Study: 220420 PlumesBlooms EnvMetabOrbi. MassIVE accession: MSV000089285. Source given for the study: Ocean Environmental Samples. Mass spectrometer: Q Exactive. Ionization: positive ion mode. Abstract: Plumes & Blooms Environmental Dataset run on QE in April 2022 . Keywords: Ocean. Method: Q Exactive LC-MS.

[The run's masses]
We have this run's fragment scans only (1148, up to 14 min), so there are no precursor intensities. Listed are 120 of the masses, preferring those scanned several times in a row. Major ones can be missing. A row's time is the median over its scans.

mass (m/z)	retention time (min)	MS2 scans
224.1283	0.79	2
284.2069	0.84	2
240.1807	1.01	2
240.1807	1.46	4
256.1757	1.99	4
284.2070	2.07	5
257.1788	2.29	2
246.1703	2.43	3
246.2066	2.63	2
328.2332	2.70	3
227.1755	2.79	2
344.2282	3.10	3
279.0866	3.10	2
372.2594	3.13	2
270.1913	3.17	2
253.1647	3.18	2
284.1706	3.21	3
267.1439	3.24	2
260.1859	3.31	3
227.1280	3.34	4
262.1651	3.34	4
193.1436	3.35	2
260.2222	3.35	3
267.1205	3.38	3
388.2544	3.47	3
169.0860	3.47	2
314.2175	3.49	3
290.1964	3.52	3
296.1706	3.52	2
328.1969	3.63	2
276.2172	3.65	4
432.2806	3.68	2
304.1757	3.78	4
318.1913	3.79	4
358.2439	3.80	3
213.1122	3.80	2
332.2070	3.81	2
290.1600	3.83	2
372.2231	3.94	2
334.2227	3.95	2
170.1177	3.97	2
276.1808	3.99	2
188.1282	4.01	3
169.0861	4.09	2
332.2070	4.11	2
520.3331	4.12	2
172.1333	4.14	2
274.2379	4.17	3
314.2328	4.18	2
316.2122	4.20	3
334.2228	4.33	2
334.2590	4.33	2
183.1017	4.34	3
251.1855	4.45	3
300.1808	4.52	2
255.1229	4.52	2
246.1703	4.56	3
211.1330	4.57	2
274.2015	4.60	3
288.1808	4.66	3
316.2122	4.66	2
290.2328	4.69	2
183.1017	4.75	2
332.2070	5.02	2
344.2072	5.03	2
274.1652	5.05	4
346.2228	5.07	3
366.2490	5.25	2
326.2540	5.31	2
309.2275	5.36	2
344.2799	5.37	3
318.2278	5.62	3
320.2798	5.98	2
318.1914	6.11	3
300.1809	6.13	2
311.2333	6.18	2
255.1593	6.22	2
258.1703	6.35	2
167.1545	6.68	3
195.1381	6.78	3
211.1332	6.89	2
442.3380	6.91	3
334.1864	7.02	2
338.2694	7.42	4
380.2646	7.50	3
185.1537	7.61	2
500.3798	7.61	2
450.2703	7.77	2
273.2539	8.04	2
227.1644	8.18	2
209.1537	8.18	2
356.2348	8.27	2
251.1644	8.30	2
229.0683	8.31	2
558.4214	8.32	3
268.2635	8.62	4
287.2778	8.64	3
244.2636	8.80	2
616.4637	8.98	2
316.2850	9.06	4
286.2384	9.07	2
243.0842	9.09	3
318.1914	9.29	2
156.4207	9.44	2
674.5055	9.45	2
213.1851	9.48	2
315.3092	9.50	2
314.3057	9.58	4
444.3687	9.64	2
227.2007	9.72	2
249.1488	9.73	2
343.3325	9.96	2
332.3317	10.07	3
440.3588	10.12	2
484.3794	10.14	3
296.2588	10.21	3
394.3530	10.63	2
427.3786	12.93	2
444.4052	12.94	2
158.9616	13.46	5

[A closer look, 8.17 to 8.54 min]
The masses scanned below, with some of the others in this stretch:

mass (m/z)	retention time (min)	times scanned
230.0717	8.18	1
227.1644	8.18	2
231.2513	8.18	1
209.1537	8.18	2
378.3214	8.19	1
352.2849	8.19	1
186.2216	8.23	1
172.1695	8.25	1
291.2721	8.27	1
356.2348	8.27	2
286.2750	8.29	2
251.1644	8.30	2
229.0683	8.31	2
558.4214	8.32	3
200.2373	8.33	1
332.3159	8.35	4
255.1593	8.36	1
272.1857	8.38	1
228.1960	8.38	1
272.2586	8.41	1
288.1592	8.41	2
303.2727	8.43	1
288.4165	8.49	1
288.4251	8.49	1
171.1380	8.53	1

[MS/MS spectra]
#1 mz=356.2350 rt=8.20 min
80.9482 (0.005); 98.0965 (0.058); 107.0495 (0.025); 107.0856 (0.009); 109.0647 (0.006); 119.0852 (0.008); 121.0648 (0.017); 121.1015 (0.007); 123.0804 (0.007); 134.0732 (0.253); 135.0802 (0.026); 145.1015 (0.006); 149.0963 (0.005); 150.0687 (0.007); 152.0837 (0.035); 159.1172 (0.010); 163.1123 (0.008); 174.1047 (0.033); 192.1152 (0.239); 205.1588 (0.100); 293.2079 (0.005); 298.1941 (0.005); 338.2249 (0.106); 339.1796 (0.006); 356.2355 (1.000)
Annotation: Precursor loses H2O to 338.2249. Fragments with one fitting formula: 135.0802 C9H11O+, 121.0648 C8H9O+, 107.0495 C7H7O+, 98.0965 C6H12N+. Formula candidates: C19H35NO3P+ 0.27.

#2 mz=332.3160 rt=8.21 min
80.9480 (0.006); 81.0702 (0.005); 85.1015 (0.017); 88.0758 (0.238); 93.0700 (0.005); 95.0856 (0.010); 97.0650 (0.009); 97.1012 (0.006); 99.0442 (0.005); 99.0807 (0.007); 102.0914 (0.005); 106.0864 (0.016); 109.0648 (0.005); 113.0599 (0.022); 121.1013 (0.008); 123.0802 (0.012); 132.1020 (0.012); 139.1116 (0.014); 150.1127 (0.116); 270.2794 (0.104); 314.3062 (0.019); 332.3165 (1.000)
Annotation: Composition C19H42NO3+; not identified further. Likely class: Organonitrogen compounds.
Peak assignments:
  85.1015 = C6H13+
  88.0758 = C4H10NO+
  95.0856 = C7H11+
  106.0864 = C4H12NO2+
  113.0599 = C6H9O2+
  132.1020 = C6H14NO2+
  139.1116 = C9H15O+
  150.1127 = C6H16NO3+
  270.2794 = C17H36NO+ (C2H6O2 lost)
  314.3062 = C19H40NO2+ (H2O lost)
  332.3165 = C19H42NO3+ precursor

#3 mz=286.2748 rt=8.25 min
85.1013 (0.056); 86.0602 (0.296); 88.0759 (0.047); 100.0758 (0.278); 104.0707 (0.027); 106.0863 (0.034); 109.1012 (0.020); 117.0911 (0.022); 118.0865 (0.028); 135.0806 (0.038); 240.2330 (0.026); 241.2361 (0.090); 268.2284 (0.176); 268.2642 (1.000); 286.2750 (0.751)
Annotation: Likely formula C17H35NO2 ([M+H]+, ion C17H36NO2+).
Peak assignments:
  85.1013 = C6H13+
  86.0602 = C4H8NO+
  88.0759 = C4H10NO+
  100.0758 = C5H10NO+
  268.2642 = C17H34NO+ (H2O lost)
  286.2750 = C17H36NO2+ precursor

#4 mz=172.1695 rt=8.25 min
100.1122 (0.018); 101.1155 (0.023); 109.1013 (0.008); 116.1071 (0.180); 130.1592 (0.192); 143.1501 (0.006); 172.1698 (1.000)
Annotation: Likely formula C10H21NO ([M+H]+, ion C10H22NO+).
Possible structures for C10H21NO [M+H]+ (probability):
  N,N-Dibutylacetamide, CCCCN(CCCC)C(C)=O 17%
  something else 83%
Peak assignments:
  100.1122 = C6H14N+ (C4H8O lost)
  109.1013 = C8H13+
  116.1071 = C6H14NO+ (C4H8 lost)
  130.1592 = C8H20N+ (C2H2O lost)
  172.1698 = C10H22NO+ precursor

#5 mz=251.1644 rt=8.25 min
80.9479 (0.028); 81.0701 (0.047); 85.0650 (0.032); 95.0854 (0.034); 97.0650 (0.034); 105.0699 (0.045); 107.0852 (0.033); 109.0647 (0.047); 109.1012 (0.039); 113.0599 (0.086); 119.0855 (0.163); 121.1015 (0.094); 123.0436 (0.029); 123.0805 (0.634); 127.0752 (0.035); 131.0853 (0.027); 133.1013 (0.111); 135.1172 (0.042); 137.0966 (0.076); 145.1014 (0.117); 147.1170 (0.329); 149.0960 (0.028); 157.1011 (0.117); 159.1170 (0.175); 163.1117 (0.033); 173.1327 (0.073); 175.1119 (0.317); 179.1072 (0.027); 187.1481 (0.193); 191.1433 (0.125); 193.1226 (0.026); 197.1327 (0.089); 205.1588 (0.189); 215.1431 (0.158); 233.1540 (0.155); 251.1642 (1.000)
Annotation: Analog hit: Damsin | C=C1C(=O)OC2C1CCC(C)C1CCC(=O)C12C | [M+H]+ | delta +2.0157 | +H2. Formula C15H22O3, [M+H]+. Treat the relationship as a lead only.
Peak assignments:
  81.0701 = C6H9+
  95.0854 = C7H11+
  97.0650 = C6H9O+
  105.0699 = C8H9+
  107.0852 = C8H11+
  109.0647 = C7H9O+
  109.1012 = C8H13+
  119.0855 = C9H11+
  121.1015 = C9H13+
  131.0853 = C10H11+
  133.1013 = C10H13+
  135.1172 = C10H15+
  137.0966 = C9H13O+
  145.1014 = C11H13+
  147.1170 = C11H15+
  149.0960 = C10H13O+
  157.1011 = C12H13+
  159.1170 = C12H15+ (C3H8O3 lost)
  163.1117 = C11H15O+ (C4H8O2 lost)
  173.1327 = C13H17+ (C2H6O3 lost)
  175.1119 = C12H15O+ (C3H8O2 lost)
  187.1481 = C14H19+ (CH2O2 + H2O lost)
  191.1433 = C13H19O+ (C2H4O2 lost)
  193.1226 = C12H17O2+ (C3H6O lost)
  197.1327 = C15H17+ (3 H2O lost)
  205.1588 = C14H21O+ (CH2O2 lost)
  215.1431 = C15H19O+ (2 H2O lost)
  233.1540 = C15H21O2+ (H2O lost)
  251.1642 = C15H23O3+ precursor

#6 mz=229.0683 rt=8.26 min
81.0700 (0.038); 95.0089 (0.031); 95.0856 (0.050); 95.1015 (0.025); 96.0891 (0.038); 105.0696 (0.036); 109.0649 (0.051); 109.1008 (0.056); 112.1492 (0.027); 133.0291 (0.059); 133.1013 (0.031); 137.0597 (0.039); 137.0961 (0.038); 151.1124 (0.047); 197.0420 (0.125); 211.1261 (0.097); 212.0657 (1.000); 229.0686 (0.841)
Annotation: Likely formula C14H12OS ([M+H]+, ion C14H13OS+).
Possible structures for C14H12OS [M+H]+ (probability):
  2,8-dimethyldibenzothiophene 5-oxide, Cc1ccc2c(c1)-c1cc(C)ccc1S2=O 16%
  2-methyl-9H-thioxanthene 10-oxide, Cc1ccc2c(c1)Cc1ccccc1S2=O 5%
  2-methylsulfinyl-9H-fluorene, CS(=O)c1ccc2c(c1)Cc1ccccc1-2 3%
  3,7-dimethyldibenzothiophene 5-oxide, Cc1ccc2c(c1)S(=O)c1cc(C)ccc1-2 3%
  something else 73%
Peak assignments:
  109.0649 = C7H9O+
  197.0420 = C13H9S+ (CH4O lost)
  212.0657 = C14H12S+•
  229.0686 = C14H13OS+ precursor

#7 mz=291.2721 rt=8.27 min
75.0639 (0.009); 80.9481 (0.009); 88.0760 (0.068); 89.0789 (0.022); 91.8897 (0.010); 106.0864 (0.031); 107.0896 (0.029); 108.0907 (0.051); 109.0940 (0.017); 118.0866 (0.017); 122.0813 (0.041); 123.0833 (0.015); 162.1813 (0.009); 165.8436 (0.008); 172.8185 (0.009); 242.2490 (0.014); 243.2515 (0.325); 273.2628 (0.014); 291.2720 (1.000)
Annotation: Fragments with one fitting formula: 88.0760 C4H10NO+.

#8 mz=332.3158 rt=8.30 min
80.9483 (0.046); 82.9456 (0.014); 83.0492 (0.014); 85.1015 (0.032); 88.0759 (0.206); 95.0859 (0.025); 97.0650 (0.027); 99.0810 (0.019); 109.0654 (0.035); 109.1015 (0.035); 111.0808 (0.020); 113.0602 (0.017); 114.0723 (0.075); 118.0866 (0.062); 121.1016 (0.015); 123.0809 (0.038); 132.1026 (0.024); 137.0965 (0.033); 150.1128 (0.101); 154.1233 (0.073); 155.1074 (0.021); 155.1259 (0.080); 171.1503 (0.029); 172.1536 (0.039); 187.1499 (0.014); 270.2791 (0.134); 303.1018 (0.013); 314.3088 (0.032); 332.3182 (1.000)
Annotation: Tentative composition C19H42NO3+.
Peak assignments:
  83.0492 = C5H7O+
  85.1015 = C6H13+
  88.0759 = C4H10NO+
  95.0859 = C7H11+
  97.0650 = C6H9O+
  99.0810 = C6H11O+
  109.0654 = C7H9O+
  109.1015 = C8H13+
  111.0808 = C7H11O+
  113.0602 = C6H9O2+
  118.0866 = C5H12NO2+
  121.1016 = C9H13+
  132.1026 = C6H14NO2+
  137.0965 = C9H13O+
  150.1128 = C6H16NO3+
  154.1233 = C9H16NO+
  155.1074 = C9H15O2+
  270.2791 = C17H36NO+ (C2H6O2 lost)
  332.3182 = C19H42NO3+ precursor

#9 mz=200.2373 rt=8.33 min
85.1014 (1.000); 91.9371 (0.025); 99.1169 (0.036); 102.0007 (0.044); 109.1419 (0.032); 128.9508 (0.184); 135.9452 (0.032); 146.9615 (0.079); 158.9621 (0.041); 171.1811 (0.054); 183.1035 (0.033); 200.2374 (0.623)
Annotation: Composition C13H30N+; not identified further. Likely class: Organonitrogen compounds.
Peak assignments:
  85.1014 = C6H13+
  200.2374 = C13H30N+ precursor

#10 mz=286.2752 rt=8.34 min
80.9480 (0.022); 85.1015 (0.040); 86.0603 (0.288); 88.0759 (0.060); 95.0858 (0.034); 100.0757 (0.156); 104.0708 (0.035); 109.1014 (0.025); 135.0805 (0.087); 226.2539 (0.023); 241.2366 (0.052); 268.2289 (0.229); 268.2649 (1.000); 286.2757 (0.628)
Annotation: Likely formula C17H35NO2 ([M+H]+, ion C17H36NO2+).

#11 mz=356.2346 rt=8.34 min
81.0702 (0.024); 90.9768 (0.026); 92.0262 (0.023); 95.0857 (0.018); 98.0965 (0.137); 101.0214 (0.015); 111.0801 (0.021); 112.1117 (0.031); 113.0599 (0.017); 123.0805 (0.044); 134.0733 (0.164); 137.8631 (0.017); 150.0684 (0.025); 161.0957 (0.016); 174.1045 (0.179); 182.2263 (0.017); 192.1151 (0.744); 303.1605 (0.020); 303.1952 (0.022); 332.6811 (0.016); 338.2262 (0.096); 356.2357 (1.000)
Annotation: Fragments with one fitting formula: 98.0965 C6H12N+. Formula candidates: C21H30N3O2+ 0.17; C19H35NO3P+ 0.12.

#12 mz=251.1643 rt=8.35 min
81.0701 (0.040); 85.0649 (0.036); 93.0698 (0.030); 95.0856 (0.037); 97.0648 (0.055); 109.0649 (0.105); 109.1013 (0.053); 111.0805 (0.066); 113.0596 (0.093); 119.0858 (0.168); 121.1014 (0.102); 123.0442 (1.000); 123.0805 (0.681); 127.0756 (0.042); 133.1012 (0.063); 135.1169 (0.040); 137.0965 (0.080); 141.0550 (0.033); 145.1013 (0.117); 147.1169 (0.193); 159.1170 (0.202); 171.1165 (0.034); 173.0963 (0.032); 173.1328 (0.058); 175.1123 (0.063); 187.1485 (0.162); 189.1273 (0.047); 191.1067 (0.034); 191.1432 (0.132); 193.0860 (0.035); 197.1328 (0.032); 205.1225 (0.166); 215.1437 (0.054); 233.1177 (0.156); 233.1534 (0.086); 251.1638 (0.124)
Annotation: Composition C15H23O3+; not identified further.
Peak assignments:
  81.0701 = C6H9+
  97.0648 = C6H9O+
  109.0649 = C7H9O+
  109.1013 = C8H13+
  111.0805 = C7H11O+
  113.0596 = C6H9O2+
  119.0858 = C9H11+
  121.1014 = C9H13+
  123.0442 = C7H7O2+
  127.0756 = C7H11O2+
  133.1012 = C10H13+
  137.0965 = C9H13O+
  145.1013 = C11H13+
  147.1169 = C11H15+
  159.1170 = C12H15+ (C3H8O3 lost)
  173.1328 = C13H17+ (C2H6O3 lost)
  175.1123 = C12H15O+ (C3H8O2 lost)
  187.1485 = C14H19+ (CH2O2 + H2O lost)
  189.1273 = C13H17O+ (C2H6O2 lost)
  191.1432 = C13H19O+ (C2H4O2 lost)
  205.1225 = C13H17O2+ (C2H6O lost)
  215.1437 = C15H19O+ (2 H2O lost)
  233.1534 = C15H21O2+ (H2O lost)
  251.1638 = C15H23O3+ precursor

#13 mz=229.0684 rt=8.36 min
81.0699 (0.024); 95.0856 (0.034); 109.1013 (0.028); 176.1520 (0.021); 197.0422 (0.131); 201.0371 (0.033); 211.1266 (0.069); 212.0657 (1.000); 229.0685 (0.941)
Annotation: Likely formula C14H12OS ([M+H]+, ion C14H13OS+).
Possible structures for C14H12OS [M+H]+ (probability):
  2,8-dimethyldibenzothiophene 5-oxide, Cc1ccc2c(c1)-c1cc(C)ccc1S2=O 16%
  2-methyl-9H-thioxanthene 10-oxide, Cc1ccc2c(c1)Cc1ccccc1S2=O 5%
  2-methylsulfinyl-9H-fluorene, CS(=O)c1ccc2c(c1)Cc1ccccc1-2 3%
  3,7-dimethyldibenzothiophene 5-oxide, Cc1ccc2c(c1)S(=O)c1cc(C)ccc1-2 3%
  something else 73%
Peak assignments:
  197.0422 = C13H9S+ (CH4O lost)
  212.0657 = C14H12S+•
  229.0685 = C14H13OS+ precursor

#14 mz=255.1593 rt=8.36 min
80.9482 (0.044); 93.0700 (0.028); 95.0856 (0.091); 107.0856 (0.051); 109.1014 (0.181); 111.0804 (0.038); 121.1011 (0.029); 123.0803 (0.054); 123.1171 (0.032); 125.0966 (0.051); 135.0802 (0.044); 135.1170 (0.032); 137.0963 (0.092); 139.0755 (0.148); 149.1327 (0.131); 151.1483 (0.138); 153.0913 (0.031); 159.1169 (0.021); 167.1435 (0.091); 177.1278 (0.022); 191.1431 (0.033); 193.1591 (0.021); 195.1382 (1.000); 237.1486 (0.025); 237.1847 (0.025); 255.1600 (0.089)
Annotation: Composition C14H23O4+; not identified further.
Peak assignments:
  95.0856 = C7H11+
  107.0856 = C8H11+
  109.1014 = C8H13+
  125.0966 = C8H13O+
  135.0802 = C9H11O+
  137.0963 = C9H13O+
  139.0755 = C8H11O2+
  149.1327 = C11H17+
  151.1483 = C11H19+
  167.1435 = C11H19O+ (C3H4O3 lost)
  195.1382 = C12H19O2+ (C2H4O2 lost)
  255.1600 = C14H23O4+ precursor

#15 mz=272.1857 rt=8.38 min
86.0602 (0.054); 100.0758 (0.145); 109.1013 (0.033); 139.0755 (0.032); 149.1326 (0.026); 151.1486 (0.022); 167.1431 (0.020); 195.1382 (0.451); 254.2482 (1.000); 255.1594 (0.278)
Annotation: Composition C14H26NO4+; not identified further. A better scan would help confirm this.

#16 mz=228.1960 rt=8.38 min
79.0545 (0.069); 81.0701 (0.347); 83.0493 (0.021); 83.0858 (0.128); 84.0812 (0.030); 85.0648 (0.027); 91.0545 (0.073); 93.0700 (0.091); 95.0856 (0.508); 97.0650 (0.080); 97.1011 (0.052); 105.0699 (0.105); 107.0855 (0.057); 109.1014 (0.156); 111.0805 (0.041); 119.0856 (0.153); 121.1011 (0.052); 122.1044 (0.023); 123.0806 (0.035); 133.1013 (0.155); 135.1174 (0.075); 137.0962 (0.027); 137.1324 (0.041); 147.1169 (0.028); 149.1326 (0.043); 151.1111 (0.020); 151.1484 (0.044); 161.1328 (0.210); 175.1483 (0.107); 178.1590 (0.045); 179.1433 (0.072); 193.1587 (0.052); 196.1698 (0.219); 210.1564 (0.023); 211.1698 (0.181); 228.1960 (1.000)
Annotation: Composition C13H26NO2+; not identified further.
Peak assignments:
  79.0545 = C6H7+
  81.0701 = C6H9+
  83.0493 = C5H7O+
  83.0858 = C6H11+
  84.0812 = C5H10N+
  85.0648 = C5H9O+
  91.0545 = C7H7+
  93.0700 = C7H9+
  95.0856 = C7H11+
  97.0650 = C6H9O+
  97.1011 = C7H13+
  105.0699 = C8H9+
  107.0855 = C8H11+
  109.1014 = C8H13+
  111.0805 = C7H11O+
  119.0856 = C9H11+
  121.1011 = C9H13+
  133.1013 = C10H13+
  135.1174 = C10H15+
  137.1324 = C10H17+ (C3H9NO2 lost)
  147.1169 = C11H15+
  149.1326 = C11H17+
  151.1484 = C11H19+ (C2H7NO2 lost)
  161.1328 = C12H17+
  175.1483 = C13H19+ (2 H2O + NH3 lost)
  178.1590 = C12H20N+
  179.1433 = C12H19O+
  193.1587 = C13H21O+ (H2O + NH3 lost)
  196.1698 = C12H22NO+ (CH4O lost)
  211.1698 = C13H23O2+ (NH3 lost)
  228.1960 = C13H26NO2+ precursor

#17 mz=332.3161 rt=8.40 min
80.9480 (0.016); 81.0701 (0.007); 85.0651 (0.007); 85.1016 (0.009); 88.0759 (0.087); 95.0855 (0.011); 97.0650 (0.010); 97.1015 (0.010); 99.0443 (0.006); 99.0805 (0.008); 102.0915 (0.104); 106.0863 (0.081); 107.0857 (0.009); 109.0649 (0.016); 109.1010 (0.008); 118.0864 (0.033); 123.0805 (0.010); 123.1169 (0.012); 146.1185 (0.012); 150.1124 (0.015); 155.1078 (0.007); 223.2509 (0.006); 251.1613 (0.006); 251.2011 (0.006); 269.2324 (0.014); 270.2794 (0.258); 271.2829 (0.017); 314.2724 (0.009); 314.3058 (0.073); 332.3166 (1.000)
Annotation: Composition C19H42NO3+; not identified further.
Peak assignments:
  95.0855 = C7H11+
  109.0649 = C7H9O+
  123.1169 = C9H15+
  150.1124 = C6H16NO3+
  270.2794 = C17H36NO+ (C2H6O2 lost)
  314.3058 = C19H40NO2+ (H2O lost)
  332.3166 = C19H42NO3+ precursor

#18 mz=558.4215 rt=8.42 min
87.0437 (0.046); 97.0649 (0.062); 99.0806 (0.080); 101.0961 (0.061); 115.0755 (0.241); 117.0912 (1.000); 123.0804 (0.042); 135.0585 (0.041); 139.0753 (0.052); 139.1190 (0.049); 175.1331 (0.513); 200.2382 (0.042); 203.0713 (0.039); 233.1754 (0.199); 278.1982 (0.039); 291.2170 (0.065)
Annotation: [M+NH4]+ of C27H56O10; best candidate, uncertain: PPG (9), CC(O)COC(C)COC(C)COC(C)COC(C)COC(C)COC(C)COC(C)COC(C)CO. Likely class: Organooxygen compounds.
Possible structures for C27H56O10 [M+NH4]+ (probability):
  PPG (9), CC(O)COC(C)COC(C)COC(C)COC(C)COC(C)COC(C)COC(C)COC(C)CO 66%
  something else 34%
Peak assignments:
  87.0437 = C4H7O2+
  97.0649 = C6H9O+
  99.0806 = C6H11O+
  101.0961 = C6H13O+
  115.0755 = C6H11O2+
  117.0912 = C6H13O2+
  139.0753 = C8H11O2+
  175.1331 = C9H19O3+
  200.2382 = C13H30N+
  233.1754 = C12H25O4+
  291.2170 = C15H31O5+

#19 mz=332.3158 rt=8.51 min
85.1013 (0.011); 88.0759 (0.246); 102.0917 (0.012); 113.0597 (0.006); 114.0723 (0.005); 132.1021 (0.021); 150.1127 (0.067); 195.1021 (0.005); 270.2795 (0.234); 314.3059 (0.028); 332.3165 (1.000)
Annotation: Likely formula C19H41NO3 ([M+H]+, ion C19H42NO3+). Likely class: Organonitrogen compounds.
Possible structures (probability):
  CCCCCCCCCCCCCN(CCO)CCOCCO as [M+H]+ (in silico) 19%
  tris(2-hydroxyethyl)-tridecylazanium, CCCCCCCCCCCCC[N+](CCO)(CCO)CCO as [M]+ 8%
  something else 73%
Peak assignments:
  85.1013 = C6H13+
  88.0759 = C4H10NO+
  102.0917 = C5H12NO+
  132.1021 = C6H14NO2+
  150.1127 = C6H16NO3+
  270.2795 = C17H36NO+ (C2H6O2 lost)
  314.3059 = C19H40NO2+ (H2O lost)
  332.3165 = C19H42NO3+ precursor

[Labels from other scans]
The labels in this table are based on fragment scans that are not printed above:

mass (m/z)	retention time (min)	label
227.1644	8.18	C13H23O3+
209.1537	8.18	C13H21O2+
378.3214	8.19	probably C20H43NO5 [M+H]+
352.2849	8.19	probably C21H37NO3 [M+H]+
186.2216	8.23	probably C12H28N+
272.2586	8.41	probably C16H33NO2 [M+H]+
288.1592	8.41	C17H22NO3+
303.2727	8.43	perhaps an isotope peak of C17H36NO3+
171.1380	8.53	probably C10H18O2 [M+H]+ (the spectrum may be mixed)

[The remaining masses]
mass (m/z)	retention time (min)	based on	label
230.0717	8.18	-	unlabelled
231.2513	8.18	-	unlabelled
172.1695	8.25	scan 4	probably C10H21NO [M+H]+
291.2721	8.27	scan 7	unlabelled
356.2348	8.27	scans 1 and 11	unlabelled
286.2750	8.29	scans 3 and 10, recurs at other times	probably C17H35NO2 [M+H]+ (perhaps background, or a peak's tail)
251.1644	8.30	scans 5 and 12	probably C15H22O3 [M+H]+
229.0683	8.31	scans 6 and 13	probably C14H12OS [M+H]+
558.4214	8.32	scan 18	tentatively PPG (9), C27H56O10 [M+NH4]+, usually a lab contaminant
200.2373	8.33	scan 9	C13H30N+
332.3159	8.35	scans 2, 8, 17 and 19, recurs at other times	probably C19H41NO3 [M+H]+ (perhaps background, or a peak's tail)
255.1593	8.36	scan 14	C14H23O4+
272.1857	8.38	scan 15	probably C14H26NO4+
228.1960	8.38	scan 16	C13H26NO2+
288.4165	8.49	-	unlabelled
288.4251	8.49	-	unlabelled